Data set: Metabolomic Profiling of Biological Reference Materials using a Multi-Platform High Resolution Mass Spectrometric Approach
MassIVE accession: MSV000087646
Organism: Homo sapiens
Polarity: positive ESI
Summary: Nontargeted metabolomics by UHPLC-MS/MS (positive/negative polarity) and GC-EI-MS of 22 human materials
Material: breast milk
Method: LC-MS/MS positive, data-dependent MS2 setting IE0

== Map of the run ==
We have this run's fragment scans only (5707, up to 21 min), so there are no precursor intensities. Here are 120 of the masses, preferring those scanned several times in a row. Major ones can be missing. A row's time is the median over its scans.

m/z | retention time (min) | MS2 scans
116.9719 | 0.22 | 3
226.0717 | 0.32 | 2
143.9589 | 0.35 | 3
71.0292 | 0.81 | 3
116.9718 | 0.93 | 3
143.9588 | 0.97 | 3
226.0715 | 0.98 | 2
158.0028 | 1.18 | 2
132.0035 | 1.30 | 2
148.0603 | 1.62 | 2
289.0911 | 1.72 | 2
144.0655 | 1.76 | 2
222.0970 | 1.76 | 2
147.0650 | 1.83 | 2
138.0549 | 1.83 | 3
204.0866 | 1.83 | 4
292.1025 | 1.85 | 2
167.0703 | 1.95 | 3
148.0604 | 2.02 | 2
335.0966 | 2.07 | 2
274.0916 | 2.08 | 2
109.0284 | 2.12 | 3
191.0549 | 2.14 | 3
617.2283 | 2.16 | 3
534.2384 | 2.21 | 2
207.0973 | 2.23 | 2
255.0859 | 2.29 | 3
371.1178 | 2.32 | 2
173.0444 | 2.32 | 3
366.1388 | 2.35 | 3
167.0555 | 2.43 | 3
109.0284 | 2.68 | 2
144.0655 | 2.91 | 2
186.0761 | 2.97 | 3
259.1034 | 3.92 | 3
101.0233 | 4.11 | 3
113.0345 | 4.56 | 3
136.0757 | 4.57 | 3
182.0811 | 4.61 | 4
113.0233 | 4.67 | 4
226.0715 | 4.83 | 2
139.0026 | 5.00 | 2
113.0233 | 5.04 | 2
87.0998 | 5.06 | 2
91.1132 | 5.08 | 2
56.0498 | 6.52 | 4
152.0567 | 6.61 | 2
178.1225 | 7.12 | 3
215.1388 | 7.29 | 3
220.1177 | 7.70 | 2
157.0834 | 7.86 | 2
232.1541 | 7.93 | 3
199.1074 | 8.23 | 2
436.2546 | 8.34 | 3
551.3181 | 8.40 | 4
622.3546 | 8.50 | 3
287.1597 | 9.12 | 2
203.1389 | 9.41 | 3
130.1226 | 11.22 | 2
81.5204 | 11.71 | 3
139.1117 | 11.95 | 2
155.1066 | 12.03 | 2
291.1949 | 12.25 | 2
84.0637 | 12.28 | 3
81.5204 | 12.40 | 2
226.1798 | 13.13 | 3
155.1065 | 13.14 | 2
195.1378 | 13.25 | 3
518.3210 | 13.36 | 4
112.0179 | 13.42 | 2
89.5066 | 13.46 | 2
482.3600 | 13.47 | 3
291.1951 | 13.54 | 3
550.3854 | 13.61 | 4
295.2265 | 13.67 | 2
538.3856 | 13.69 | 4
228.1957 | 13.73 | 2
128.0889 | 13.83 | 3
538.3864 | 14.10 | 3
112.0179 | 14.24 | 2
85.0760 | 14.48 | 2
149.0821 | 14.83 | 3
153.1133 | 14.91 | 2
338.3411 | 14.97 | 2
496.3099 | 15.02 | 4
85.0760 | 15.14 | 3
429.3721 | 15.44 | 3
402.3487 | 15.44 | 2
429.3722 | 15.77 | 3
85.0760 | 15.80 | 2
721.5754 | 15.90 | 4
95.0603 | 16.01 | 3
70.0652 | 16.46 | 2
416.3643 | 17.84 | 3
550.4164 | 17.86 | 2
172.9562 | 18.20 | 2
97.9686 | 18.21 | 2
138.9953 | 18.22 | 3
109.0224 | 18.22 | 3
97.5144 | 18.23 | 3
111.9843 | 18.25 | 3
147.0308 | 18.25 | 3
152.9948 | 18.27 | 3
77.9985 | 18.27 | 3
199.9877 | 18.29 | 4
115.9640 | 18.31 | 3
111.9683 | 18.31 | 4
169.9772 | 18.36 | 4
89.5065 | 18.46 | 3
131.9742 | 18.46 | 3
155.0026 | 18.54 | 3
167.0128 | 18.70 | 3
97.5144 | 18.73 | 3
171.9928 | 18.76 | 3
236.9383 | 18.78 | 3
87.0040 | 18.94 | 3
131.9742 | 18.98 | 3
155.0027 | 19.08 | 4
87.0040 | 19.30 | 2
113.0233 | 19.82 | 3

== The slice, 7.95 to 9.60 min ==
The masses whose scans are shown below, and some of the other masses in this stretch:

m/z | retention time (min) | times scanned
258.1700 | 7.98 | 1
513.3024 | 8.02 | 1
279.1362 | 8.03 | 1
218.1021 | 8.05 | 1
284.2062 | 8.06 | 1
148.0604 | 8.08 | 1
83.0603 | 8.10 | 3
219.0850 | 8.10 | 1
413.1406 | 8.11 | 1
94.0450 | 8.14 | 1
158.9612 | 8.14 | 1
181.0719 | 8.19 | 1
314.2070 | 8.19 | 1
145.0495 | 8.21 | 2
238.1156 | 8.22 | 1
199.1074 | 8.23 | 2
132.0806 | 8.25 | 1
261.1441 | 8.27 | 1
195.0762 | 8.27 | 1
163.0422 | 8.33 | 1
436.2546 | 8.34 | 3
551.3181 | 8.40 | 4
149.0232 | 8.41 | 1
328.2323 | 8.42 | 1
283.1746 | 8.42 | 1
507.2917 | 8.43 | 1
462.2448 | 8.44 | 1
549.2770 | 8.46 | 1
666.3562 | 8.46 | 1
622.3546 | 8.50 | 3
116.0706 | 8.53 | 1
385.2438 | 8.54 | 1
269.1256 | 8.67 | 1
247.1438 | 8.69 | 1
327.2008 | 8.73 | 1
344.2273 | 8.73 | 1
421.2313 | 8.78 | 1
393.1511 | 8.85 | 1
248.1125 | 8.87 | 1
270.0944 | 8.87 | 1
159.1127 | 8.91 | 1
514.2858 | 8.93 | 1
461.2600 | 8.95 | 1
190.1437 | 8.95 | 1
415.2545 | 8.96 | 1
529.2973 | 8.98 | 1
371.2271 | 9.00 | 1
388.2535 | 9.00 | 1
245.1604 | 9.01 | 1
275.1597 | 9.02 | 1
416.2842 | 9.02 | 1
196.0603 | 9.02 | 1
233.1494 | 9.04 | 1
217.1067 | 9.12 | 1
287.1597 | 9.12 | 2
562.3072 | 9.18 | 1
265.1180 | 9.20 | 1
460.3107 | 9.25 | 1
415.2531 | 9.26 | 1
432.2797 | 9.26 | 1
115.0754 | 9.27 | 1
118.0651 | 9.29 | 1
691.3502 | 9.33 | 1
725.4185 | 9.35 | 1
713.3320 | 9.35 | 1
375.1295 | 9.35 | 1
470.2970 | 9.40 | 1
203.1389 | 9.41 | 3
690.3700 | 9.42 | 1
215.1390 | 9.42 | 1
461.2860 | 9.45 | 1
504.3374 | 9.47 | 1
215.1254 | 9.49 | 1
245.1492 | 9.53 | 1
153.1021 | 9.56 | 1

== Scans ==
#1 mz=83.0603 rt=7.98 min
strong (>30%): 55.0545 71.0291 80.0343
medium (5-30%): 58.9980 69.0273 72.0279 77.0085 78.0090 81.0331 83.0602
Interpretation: Likely formula C4H6N2 ([M+H]+, ion C4H7N2+). Much of the strong signal is not assigned to this ion.

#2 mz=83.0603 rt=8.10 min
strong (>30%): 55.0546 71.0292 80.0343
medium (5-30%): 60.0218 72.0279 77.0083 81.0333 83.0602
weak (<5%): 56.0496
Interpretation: Likely formula C4H6N2 ([M+H]+, ion C4H7N2+).

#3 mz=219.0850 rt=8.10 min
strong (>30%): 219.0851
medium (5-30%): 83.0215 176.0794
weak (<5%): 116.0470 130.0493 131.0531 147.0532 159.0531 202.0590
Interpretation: Likely formula C8H12N4O2 ([M+Na]+, ion C8H12N4NaO2+).
Peak assignments:
- 116.0470 = C6H7NNa+
- 147.0532 = C6H8N2NaO+ (loss of C2H4N2O)
- 159.0531 = C7H8N2NaO+ (loss of CH4N2O)
- 176.0794 = C7H11N3NaO+ (loss of HNCO)
- 202.0590 = C8H9N3NaO2+ (loss of NH3)
- 219.0851 = precursor

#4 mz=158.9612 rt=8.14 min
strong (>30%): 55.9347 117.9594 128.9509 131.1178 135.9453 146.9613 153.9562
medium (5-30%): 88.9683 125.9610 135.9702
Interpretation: Reads as inorganic or metal-containing ion.

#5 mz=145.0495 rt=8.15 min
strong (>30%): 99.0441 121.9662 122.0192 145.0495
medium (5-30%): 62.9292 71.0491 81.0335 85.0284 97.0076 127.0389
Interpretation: Ion formula C6H9O4+; adduct and structure open. Much of the strong signal is not assigned to this ion.

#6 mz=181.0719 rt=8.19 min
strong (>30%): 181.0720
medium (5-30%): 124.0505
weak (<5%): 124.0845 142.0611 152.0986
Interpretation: Likely formula C7H8N4O2 ([M+H]+, ion C7H9N4O2+).
Structure candidates for C7H8N4O2 [M+H]+, most likely first:
- Theophylline, Cn1c(=O)c2[nH]cnc2n(C)c1=O 0.44
- Paraxanthine, Cn1c(O)nc2ncn(C)c2c1=O 0.16
- Cn1c2ncnc-2c(O)n(C)c1=O 0.08
- not listed 0.32
Peak assignments:
- 124.0505 = C5H6N3O+ (loss of C2H3NO)
- 142.0611 = C5H8N3O2+ (loss of C2HN)
- 181.0720 = precursor

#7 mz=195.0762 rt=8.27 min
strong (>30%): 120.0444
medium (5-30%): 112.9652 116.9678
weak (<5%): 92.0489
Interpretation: Tentatively 4-Aminohippuric acid, Nc1ccc(C(=O)NCC(=O)O)cc1 (C9H10N2O3, [M+H]+). Class: Benzene and substituted derivatives.
Structure candidates for C9H10N2O3 [M+H]+, most likely first:
- 4-Aminohippuric acid, Nc1ccc(C(=O)NCC(=O)O)cc1 0.58
- 2-Aminohippuric acid, Nc1ccccc1C(=O)NCC(=O)O 0.05
- 4-pyridylacetylglycine, O=C(O)CNC(=O)Cc1ccncc1 0.04
- not listed 0.33
Peak assignments:
- 92.0489 = C6H6N+
- 120.0444 = C7H6NO+ (loss of C2H5NO2)

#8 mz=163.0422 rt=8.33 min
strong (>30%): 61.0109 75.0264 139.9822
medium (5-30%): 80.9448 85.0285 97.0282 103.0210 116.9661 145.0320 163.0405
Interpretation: Tentatively 5-methylsulfanyl-3-oxopentanoic acid, CSCCC(=O)CC(=O)O (C6H10O3S, [M+H]+).
Structure candidates for C6H10O3S [M+H]+, most likely first:
- 5-methylsulfanyl-3-oxopentanoic acid, CSCCC(=O)CC(=O)O 0.53
- not listed 0.47
Peak assignments:
- 61.0109 = C2H5S+
- 75.0264 = C3H7S+ (loss of C3H4O3)
- 85.0285 = C4H5O2+ (loss of C2H6OS)
- 97.0282 = C5H5O2+
- 103.0210 = C4H7OS+ (loss of C2H4O2)
- 145.0320 = C6H9O2S+ (loss of H2O)
- 163.0405 = precursor

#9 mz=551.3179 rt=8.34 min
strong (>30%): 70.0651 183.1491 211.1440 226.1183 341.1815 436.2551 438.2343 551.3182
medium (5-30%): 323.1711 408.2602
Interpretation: Likely formula C26H42N6O7 ([M+H]+, ion C26H43N6O7+). Class: Polypeptides.
Structure candidates for C26H42N6O7 [M+H]+, most likely first:
- CCC(C)C(N)C(=O)N1CCCC1C(=O)N1CCCC1C(=O)NC(CCC(N)=O)C(=O)N1CCCC1C(=O)O (in silico) 0.08
- CC(C)CC(N)C(=O)N1CCCC1C(=O)N1CCCC1C(=O)NC(CCC(N)=O)C(=O)N1CCCC1C(=O)O (in silico) 0.04
- not listed 0.88
Peak assignments:
- 70.0651 = C4H8N+
- 183.1491 = C10H19N2O+
- 211.1440 = C11H19N2O2+
- 226.1183 = C10H16N3O3+
- 323.1711 = C15H23N4O4+
- 341.1815 = C15H25N4O5+
- 408.2602 = C20H34N5O4+
- 436.2551 = C21H34N5O5+
- 438.2343 = C20H32N5O6+
- 551.3182 = precursor

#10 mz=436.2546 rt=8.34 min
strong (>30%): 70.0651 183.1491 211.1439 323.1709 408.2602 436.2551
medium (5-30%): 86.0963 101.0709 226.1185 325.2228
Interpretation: Likely formula C21H33N5O5 ([M+H]+, ion C21H34N5O5+). Class: Carboxylic acids and derivatives.
Peak assignments:
- 70.0651 = C4H8N+
- 86.0963 = C5H12N+
- 101.0709 = C4H9N2O+
- 183.1491 = C10H19N2O+
- 211.1439 = C11H19N2O2+
- 226.1185 = C10H16N3O3+
- 323.1709 = C15H23N4O4+
- 325.2228 = C16H29N4O3+
- 408.2602 = C20H34N5O4+ (loss of CO)
- 436.2551 = precursor

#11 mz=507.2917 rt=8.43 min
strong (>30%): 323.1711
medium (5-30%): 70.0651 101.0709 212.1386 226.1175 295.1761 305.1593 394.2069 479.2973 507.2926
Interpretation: Likely formula C24H38N6O6 ([M+H]+, ion C24H39N6O6+). Class: Carboxylic acids and derivatives.
Peak assignments:
- 70.0651 = C4H8N+
- 101.0709 = C4H9N2O+
- 212.1386 = C10H18N3O2+
- 226.1175 = C8H14N6O2+•
- 295.1761 = C14H23N4O3+
- 323.1711 = C15H23N4O4+
- 479.2973 = C23H39N6O5+ (loss of CO)
- 507.2926 = precursor

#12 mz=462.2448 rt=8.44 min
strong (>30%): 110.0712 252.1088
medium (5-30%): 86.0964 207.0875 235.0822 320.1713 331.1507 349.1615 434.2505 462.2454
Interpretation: Likely formula C21H31N7O5 ([M+H]+, ion C21H32N7O5+).
Structure candidates for C21H31N7O5 [M+H]+, most likely first:
- CCC(C)C1NC(=O)C2CCCN2C(=O)C(CC(N)=O)NC(=O)C(Cc2cnc[nH]2)NC1=O (in silico) 0.12
- not listed 0.88
Peak assignments:
- 86.0964 = C5H12N+
- 110.0712 = C5H8N3+
- 207.0875 = C9H11N4O2+
- 235.0822 = C10H11N4O3+
- 252.1088 = C10H14N5O3+
- 320.1713 = C15H22N5O3+
- 331.1507 = C15H19N6O3+
- 349.1615 = C15H21N6O4+
- 434.2505 = C20H32N7O4+ (loss of CO)
- 462.2454 = precursor

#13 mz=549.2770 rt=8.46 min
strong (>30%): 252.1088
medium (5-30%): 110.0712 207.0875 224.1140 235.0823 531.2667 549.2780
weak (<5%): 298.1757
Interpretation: Best ion formula, uncertain: C24H37N8O7+. Class: Polypeptides.
Peak assignments:
- 110.0712 = C5H8N3+
- 207.0875 = C9H11N4O2+
- 224.1140 = C9H14N5O2+
- 235.0823 = C10H11N4O3+
- 252.1088 = C10H14N5O3+
- 298.1757 = C14H24N3O4+
- 531.2667 = C24H35N8O6+ (loss of H2O)
- 549.2780 = precursor

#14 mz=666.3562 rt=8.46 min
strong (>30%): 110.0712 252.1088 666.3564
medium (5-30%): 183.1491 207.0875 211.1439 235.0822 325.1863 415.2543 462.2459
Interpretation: Likely formula C29H47N9O9 ([M+H]+, ion C29H48N9O9+). Class: Polypeptides.
Structure candidates for C29H47N9O9 [M+H]+, most likely first:
- CCC(C)C(NC(=O)C1CCCN1C(=O)C(CC(N)=O)NC(=O)C(N)Cc1cnc[nH]1)C(=O)NC(CO)C(=O)NC(C(=O)O)C(C)C (in silico) 0.08
- CC(C)CC(NC(=O)C1CCCN1C(=O)C(CC(N)=O)NC(=O)C(N)Cc1cnc[nH]1)C(=O)NC(CO)C(=O)NC(C(=O)O)C(C)C (in silico) 0.05
- not listed 0.87
Peak assignments:
- 110.0712 = C5H8N3+
- 183.1491 = C10H19N2O+
- 207.0875 = C9H11N4O2+
- 211.1439 = C11H19N2O2+
- 235.0822 = C10H11N4O3+
- 252.1088 = C10H14N5O3+
- 415.2543 = C19H35N4O6+
- 666.3564 = precursor

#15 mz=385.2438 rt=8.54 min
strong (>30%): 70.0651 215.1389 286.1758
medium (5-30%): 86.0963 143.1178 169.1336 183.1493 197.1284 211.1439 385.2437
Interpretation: Likely formula C18H32N4O5 ([M+H]+, ion C18H33N4O5+). Class: Polypeptides.
Structure candidates for C18H32N4O5 [M+H]+, most likely first:
- CC(C)CC(NC(=O)C1CCCN1C(=O)C(N)C(C)C)C(=O)NCC(=O)O (in silico) 0.14
- CCC(C)C(NC(=O)C1CCCN1C(=O)C(N)C(C)C)C(=O)NCC(=O)O (in silico) 0.05
- not listed 0.81
Peak assignments:
- 70.0651 = C4H8N+
- 86.0963 = C5H12N+
- 143.1178 = C7H15N2O+
- 169.1336 = C9H17N2O+
- 183.1493 = C10H19N2O+
- 197.1284 = C10H17N2O2+
- 211.1439 = C11H19N2O2+
- 215.1389 = C10H19N2O3+
- 286.1758 = C13H24N3O4+ (loss of C5H9NO)
- 385.2437 = precursor

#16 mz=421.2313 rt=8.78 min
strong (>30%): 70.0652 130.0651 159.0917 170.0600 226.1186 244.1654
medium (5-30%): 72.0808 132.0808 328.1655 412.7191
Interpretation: Small ions: 159.0917 C10H11N2+, 132.0808 C9H10N+, 130.0651 C9H8N+, 72.0808 C4H10N+, 70.0652 C4H8N+. No confident formula. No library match.

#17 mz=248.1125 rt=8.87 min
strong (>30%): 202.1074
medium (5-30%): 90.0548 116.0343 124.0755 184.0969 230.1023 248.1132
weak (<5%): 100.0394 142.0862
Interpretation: Likely formula C10H17NO6 ([M+H]+, ion C10H18NO6+). Class: Carboxylic acids and derivatives.
Structure candidates for C10H17NO6 [M+H]+, most likely first:
- CC(C)(CO)C(O)C(=O)NCCC(=O)OC=O 0.18
- CC(C)(COC=O)C(O)C(=O)NCCC(=O)O (in silico) 0.05
- not listed 0.77
Peak assignments:
- 90.0548 = C3H8NO2+
- 100.0394 = C4H6NO2+
- 116.0343 = C4H6NO3+
- 124.0755 = C7H10NO+
- 142.0862 = C7H12NO2+
- 184.0969 = C9H14NO3+ (loss of CH2O2 + H2O)
- 202.1074 = C9H16NO4+ (loss of CH2O2)
- 230.1023 = C10H16NO5+ (loss of H2O)
- 248.1132 = precursor

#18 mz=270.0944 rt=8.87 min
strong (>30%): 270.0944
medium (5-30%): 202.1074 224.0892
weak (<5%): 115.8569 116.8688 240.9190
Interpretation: Comes out with scan 17, and the two masses fit one molecule, C10H17NO6, as [M+H]+ there and [M+Na]+ here. The ion is then C10H17NNaO6+.
Structure candidates for C10H17NO6 [M+Na]+, most likely first:
- Valinopine, CC(C)C(NC(CCC(=O)O)C(=O)O)C(=O)O 0.07
- CCC(C)C(NC(=O)CCC(=O)OO)C(=O)O (in silico) 0.03
- not listed 0.90
Peak assignments:
- 202.1074 = C9H16NO4+ (loss of CHNaO2)
- 224.0892 = C9H15NNaO4+ (loss of CH2O2)
- 270.0944 = precursor

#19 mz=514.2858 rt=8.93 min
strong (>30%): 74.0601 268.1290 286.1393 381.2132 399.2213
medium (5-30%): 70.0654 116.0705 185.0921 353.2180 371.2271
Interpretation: Likely formula C23H39N5O8 ([M+H]+, ion C23H40N5O8+). Class: Polypeptides.
Peak assignments:
- 70.0654 = C4H8N+
- 74.0601 = C3H8NO+
- 116.0705 = C5H10NO2+
- 185.0921 = C8H13N2O3+
- 268.1290 = C12H18N3O4+
- 286.1393 = C12H20N3O5+
- 381.2132 = C18H29N4O5+

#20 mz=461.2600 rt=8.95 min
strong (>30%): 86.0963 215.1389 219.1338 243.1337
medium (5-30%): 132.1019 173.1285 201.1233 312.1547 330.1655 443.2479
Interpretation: Likely formula C20H36N4O8 ([M+H]+, ion C20H37N4O8+).
Peak assignments:
- 86.0963 = C5H12N+
- 132.1019 = C6H14NO2+
- 173.1285 = C8H17N2O2+
- 201.1233 = C9H17N2O3+
- 215.1389 = C10H19N2O3+
- 219.1338 = C9H19N2O4+
- 243.1337 = C11H19N2O4+
- 312.1547 = C14H22N3O5+
- 330.1655 = C14H24N3O6+

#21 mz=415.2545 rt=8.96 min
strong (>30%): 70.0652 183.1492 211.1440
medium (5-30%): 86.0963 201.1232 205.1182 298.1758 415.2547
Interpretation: Likely formula C19H34N4O6 ([M+H]+, ion C19H35N4O6+).
Structure candidates for C19H34N4O6 [M+H]+, most likely first:
- CCC(C)C(NC(=O)C1CCCN1)C(=O)NC(C(=O)NC(CO)C(=O)O)C(C)C (in silico) 0.12
- CC(C)CC(NC(=O)C1CCCN1)C(=O)NC(C(=O)NC(CO)C(=O)O)C(C)C (in silico) 0.05
- not listed 0.83
Peak assignments:
- 70.0652 = C4H8N+
- 86.0963 = C5H12N+
- 183.1492 = C10H19N2O+
- 201.1232 = C9H17N2O3+
- 205.1182 = C8H17N2O4+
- 211.1440 = C11H19N2O2+
- 298.1758 = C14H24N3O4+
- 415.2547 = precursor

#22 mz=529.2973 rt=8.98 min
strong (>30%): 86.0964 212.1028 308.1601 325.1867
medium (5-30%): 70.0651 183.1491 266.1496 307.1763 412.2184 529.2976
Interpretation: Likely formula C23H40N6O8 ([M+H]+, ion C23H41N6O8+). Class: Polypeptides.
Structure candidates for C23H40N6O8 [M+H]+, most likely first:
- CCC(C)C(NC(=O)C1CCCN1C(=O)C(N)CC(N)=O)C(=O)NC(CO)C(=O)NC(C(=O)O)C(C)C (in silico) 0.10
- not listed 0.90
Peak assignments:
- 70.0651 = C4H8N+
- 86.0964 = C5H12N+
- 183.1491 = C10H19N2O+
- 212.1028 = C9H14N3O3+
- 266.1496 = C13H20N3O3+
- 308.1601 = C15H22N3O4+
- 412.2184 = C18H30N5O6+
- 529.2976 = precursor

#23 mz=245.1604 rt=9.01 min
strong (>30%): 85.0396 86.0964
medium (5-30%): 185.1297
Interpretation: Ranked ion formulas (unconfirmed): C10H21N4O3+ 0.52. If right, neutral C10H20N4O3, [M+H]+. Assuming C10H21N4O3+: assigned product ions: 86.0964 C5H12N+, 85.0396 C3H5N2O+. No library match.

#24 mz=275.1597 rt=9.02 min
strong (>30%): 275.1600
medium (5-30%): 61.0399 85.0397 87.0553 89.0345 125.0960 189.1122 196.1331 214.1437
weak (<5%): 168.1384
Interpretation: Best ion formula, uncertain: C12H23N2O5+.
Peak assignments:
- 85.0397 = C3H5N2O+
- 87.0553 = C3H7N2O+
- 89.0345 = C2H5N2O2+
- 125.0960 = C8H13O+
- 168.1384 = C10H18NO+
- 189.1122 = C9H17O4+ (loss of C3H6N2O)
- 196.1331 = C11H18NO2+ (loss of CH5NO3)
- 214.1437 = C11H20NO3+ (loss of CH3NO2)
- 275.1600 = precursor

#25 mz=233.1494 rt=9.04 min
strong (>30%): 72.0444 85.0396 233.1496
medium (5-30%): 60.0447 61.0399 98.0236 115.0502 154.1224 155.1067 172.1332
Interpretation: Ion formula C10H21N2O4+; adduct and structure open.
Peak assignments:
- 60.0447 = C2H6NO+
- 72.0444 = C3H6NO+
- 85.0396 = C3H5N2O+
- 98.0236 = C4H4NO2+
- 115.0502 = C4H7N2O2+
- 154.1224 = C9H16NO+ (loss of CH5NO3)
- 155.1067 = C9H15O2+ (loss of CH6N2O2)
- 172.1332 = C9H18NO2+ (loss of CH3NO2)
- 233.1496 = precursor

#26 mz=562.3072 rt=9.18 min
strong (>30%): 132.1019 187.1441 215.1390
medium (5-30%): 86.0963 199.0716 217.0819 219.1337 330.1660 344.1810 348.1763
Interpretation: Small ions: 132.1019 C6H14NO2+, 86.0963 C5H12N+. No confident formula. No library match.

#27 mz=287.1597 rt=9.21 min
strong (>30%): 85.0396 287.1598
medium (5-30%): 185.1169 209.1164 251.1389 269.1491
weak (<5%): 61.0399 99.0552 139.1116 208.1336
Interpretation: Likely formula C13H22N2O5 ([M+H]+, ion C13H23N2O5+).
Structure candidates for C13H22N2O5 [M+H]+, most likely first:
- O=C(O)CCCCCCCC(C(=O)O)C1CNC(=O)N1 (in silico) 0.13
- not listed 0.87
Peak assignments:
- 85.0396 = C3H5N2O+
- 99.0552 = C4H7N2O+
- 139.1116 = C9H15O+
- 185.1169 = C10H17O3+
- 208.1336 = C12H18NO2+ (loss of CH5NO3)
- 209.1164 = C12H17O3+ (loss of CH6N2O2)
- 251.1389 = C13H19N2O3+ (loss of 2 H2O)
- 269.1491 = C13H21N2O4+ (loss of H2O)
- 287.1598 = precursor

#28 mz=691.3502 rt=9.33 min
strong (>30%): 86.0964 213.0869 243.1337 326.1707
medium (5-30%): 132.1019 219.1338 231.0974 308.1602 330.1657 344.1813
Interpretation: Likely formula C29H50N6O13 ([M+H]+, ion C29H51N6O13+).
Peak assignments:
- 86.0964 = C5H12N+
- 132.1019 = C6H14NO2+
- 213.0869 = C9H13N2O4+
- 219.1338 = C9H19N2O4+
- 231.0974 = C9H15N2O5+
- 243.1337 = C11H19N2O4+
- 308.1602 = C15H22N3O4+
- 326.1707 = C15H24N3O5+
- 330.1657 = C14H24N3O6+
- 344.1813 = C15H26N3O6+

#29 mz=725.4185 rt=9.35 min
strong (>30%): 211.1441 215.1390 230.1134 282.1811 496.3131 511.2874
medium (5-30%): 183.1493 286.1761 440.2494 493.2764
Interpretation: Likely formula C33H56N8O10 ([M+H]+, ion C33H57N8O10+).
Peak assignments:
- 183.1493 = C10H19N2O+
- 211.1441 = C11H19N2O2+
- 215.1390 = C10H19N2O3+
- 230.1134 = C9H16N3O4+
- 282.1811 = C14H24N3O3+
- 286.1761 = C13H24N3O4+
- 511.2874 = C23H39N6O7+

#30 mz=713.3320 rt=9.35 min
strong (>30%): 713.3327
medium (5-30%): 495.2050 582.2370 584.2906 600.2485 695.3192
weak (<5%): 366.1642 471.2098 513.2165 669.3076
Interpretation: Elutes with scan 28, and together they fit one molecule, C29H50N6O13, as [M+H]+ there and [M+Na]+ here. So this ion is probably C29H50N6NaO13+.
Peak assignments:
- 366.1642 = C15H25N3NaO6+
- 582.2370 = C23H37N5NaO11+
- 584.2906 = C24H43N5NaO10+
- 600.2485 = C23H39N5NaO12+
- 713.3327 = precursor

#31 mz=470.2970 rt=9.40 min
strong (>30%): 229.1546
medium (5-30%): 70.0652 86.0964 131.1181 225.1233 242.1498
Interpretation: Tentatively CCC(C)C(NC(=O)C1CCCN1C(=O)C(CCC(N)=O)NC(=O)C(N)CC(C)C)C(=O)O or a related isomer (C22H39N5O6, [M+H]+).
Peak assignments:
- 70.0652 = C4H8N+
- 86.0964 = C5H12N+
- 131.1181 = C6H15N2O+
- 225.1233 = C11H17N2O3+
- 229.1546 = C11H21N2O3+
- 242.1498 = C11H20N3O3+

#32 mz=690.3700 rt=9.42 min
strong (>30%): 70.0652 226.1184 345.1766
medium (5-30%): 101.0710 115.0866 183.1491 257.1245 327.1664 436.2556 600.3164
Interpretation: Small ions: 115.0866 C5H11N2O+, 101.0710 C4H9N2O+, 70.0652 C4H8N+. Ranked ion formulas (unconfirmed): C34H52N5O10+ 0.09. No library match.

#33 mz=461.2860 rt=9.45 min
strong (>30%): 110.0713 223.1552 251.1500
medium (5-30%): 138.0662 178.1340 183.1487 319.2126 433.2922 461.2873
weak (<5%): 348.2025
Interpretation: Best ion formula, uncertain: C20H43O11+. What was isolated is the M+2 isotope of that ion.

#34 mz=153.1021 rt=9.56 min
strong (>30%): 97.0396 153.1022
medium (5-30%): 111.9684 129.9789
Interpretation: Ion formula C8H13N2O+; adduct and structure open.
Peak assignments:
- 97.0396 = C4H5N2O+ (loss of C4H8)
- 153.1022 = precursor

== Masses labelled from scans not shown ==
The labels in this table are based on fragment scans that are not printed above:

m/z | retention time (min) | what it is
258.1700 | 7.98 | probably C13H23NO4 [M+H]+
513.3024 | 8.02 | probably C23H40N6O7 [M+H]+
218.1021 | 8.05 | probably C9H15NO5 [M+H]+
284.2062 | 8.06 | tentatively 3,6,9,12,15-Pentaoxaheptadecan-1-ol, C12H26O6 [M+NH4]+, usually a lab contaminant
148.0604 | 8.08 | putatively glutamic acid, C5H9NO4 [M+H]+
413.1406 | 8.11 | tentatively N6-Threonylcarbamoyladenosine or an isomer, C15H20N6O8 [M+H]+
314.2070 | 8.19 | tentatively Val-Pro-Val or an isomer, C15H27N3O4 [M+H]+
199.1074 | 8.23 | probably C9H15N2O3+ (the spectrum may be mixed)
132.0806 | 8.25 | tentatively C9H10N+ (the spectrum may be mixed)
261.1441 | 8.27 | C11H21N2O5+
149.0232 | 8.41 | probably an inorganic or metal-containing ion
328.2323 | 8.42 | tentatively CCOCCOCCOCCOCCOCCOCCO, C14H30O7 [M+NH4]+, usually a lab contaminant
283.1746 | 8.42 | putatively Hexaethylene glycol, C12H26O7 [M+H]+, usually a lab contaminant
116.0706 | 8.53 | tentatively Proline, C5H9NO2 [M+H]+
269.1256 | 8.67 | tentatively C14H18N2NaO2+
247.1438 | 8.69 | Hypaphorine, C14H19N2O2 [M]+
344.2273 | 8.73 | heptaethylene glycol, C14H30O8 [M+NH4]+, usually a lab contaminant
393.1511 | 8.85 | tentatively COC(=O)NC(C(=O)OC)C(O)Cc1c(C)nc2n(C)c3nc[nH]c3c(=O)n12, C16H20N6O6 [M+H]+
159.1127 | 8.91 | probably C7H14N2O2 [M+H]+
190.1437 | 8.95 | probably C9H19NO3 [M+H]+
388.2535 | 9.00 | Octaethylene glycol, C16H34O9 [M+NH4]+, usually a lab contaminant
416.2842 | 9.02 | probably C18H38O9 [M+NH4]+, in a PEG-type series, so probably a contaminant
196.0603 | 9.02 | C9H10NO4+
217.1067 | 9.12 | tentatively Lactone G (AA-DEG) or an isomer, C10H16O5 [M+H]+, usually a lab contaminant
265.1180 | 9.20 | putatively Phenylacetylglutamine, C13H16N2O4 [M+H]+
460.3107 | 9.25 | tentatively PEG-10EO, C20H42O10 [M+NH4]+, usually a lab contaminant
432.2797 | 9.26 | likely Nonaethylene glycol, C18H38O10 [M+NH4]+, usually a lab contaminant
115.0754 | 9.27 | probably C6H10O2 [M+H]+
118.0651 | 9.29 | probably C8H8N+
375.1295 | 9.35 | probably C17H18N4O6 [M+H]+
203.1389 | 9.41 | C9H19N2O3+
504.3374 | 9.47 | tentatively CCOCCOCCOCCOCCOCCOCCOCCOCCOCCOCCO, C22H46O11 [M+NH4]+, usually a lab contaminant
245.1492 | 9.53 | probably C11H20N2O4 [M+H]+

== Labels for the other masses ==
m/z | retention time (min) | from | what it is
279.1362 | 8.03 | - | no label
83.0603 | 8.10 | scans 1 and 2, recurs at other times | probably C4H6N2 [M+H]+ (the spectrum may be mixed) (perhaps background, or a peak's tail)
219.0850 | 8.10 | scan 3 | probably C8H12N4O2 [M+Na]+
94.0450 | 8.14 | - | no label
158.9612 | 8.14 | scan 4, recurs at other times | probably an inorganic or metal-containing ion (perhaps background, or a peak's tail)
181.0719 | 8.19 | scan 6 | probably C7H8N4O2 [M+H]+
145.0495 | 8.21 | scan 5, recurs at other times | probably C6H9O4+ (the spectrum may be mixed) (perhaps background, or a peak's tail)
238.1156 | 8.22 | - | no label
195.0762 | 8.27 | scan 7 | tentatively 4-Aminohippuric acid, C9H10N2O3 [M+H]+
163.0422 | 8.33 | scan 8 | tentatively 5-methylsulfanyl-3-oxopentanoic acid, C6H10O3S [M+H]+
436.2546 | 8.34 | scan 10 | probably C21H33N5O5 [M+H]+
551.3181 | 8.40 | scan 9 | probably C26H42N6O7 [M+H]+
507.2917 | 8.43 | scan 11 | probably C24H38N6O6 [M+H]+
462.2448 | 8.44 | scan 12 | probably C21H31N7O5 [M+H]+
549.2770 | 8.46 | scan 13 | tentatively C24H37N8O7+
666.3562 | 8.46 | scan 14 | probably C29H47N9O9 [M+H]+
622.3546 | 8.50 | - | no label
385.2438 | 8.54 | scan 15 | probably C18H32N4O5 [M+H]+
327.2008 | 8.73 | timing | probably [M+H]+ of the molecule that gives 344.2273 (heptaethylene glycol), usually a lab contaminant
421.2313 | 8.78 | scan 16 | no label
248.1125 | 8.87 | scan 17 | probably C10H17NO6 [M+H]+
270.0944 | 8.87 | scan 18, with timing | probably [M+Na]+ of the molecule that gives 248.1125 (C10H17NO6)
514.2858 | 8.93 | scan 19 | probably C23H39N5O8 [M+H]+
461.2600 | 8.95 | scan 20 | probably C20H36N4O8 [M+H]+
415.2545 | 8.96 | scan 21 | probably C19H34N4O6 [M+H]+
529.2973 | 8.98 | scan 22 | probably C23H40N6O8 [M+H]+
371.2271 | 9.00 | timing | probably [M+H]+ of the molecule that gives 388.2535 (Octaethylene glycol), usually a lab contaminant
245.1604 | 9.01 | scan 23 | no label
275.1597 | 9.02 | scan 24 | tentatively C12H23N2O5+
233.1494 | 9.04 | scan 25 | C10H21N2O4+
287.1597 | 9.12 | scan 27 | probably C13H22N2O5 [M+H]+
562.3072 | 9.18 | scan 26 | no label
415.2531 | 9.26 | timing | probably [M+H]+ of the molecule that gives 432.2797 (likely Nonaethylene glycol), usually a lab contaminant
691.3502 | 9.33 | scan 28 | probably C29H50N6O13 [M+H]+
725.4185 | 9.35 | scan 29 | probably C33H56N8O10 [M+H]+
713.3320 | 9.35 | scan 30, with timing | probably [M+Na]+ of the molecule that gives 691.3502 (C29H50N6O13)
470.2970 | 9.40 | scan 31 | tentatively CCC(C)C(NC(=O)C1CCCN1C(=O)C(CCC(N)=O)NC(=O)C(N)CC(C)C)C(=O)O or an isomer, C22H39N5O6 [M+H]+
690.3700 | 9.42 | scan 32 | no label
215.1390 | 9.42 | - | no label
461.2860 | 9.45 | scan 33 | perhaps an isotope peak of C20H43O11+
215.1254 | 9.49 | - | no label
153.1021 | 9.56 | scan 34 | C8H13N2O+

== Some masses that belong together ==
- At 8.73 min, 2 masses probably come from one molecule, heptaethylene glycol (C14H30O8), usually a lab contaminant: 344.2273 [M+NH4]+ and 327.2008 [M+H]+.
- At 8.87 min, 2 masses probably come from one molecule, C10H17NO6: 248.1125 [M+H]+ and 270.0944 [M+Na]+.
- At 9.00 min, 2 masses probably come from one molecule, Octaethylene glycol (C16H34O9), usually a lab contaminant: 388.2535 [M+NH4]+ and 371.2271 [M+H]+.
- At 9.26 min, 2 masses probably come from one molecule, likely Nonaethylene glycol (C18H38O10), usually a lab contaminant: 432.2797 [M+NH4]+ and 415.2531 [M+H]+.
- At 9.33 min, 2 masses probably come from one molecule, C29H50N6O13: 691.3502 [M+H]+ and 713.3320 [M+Na]+.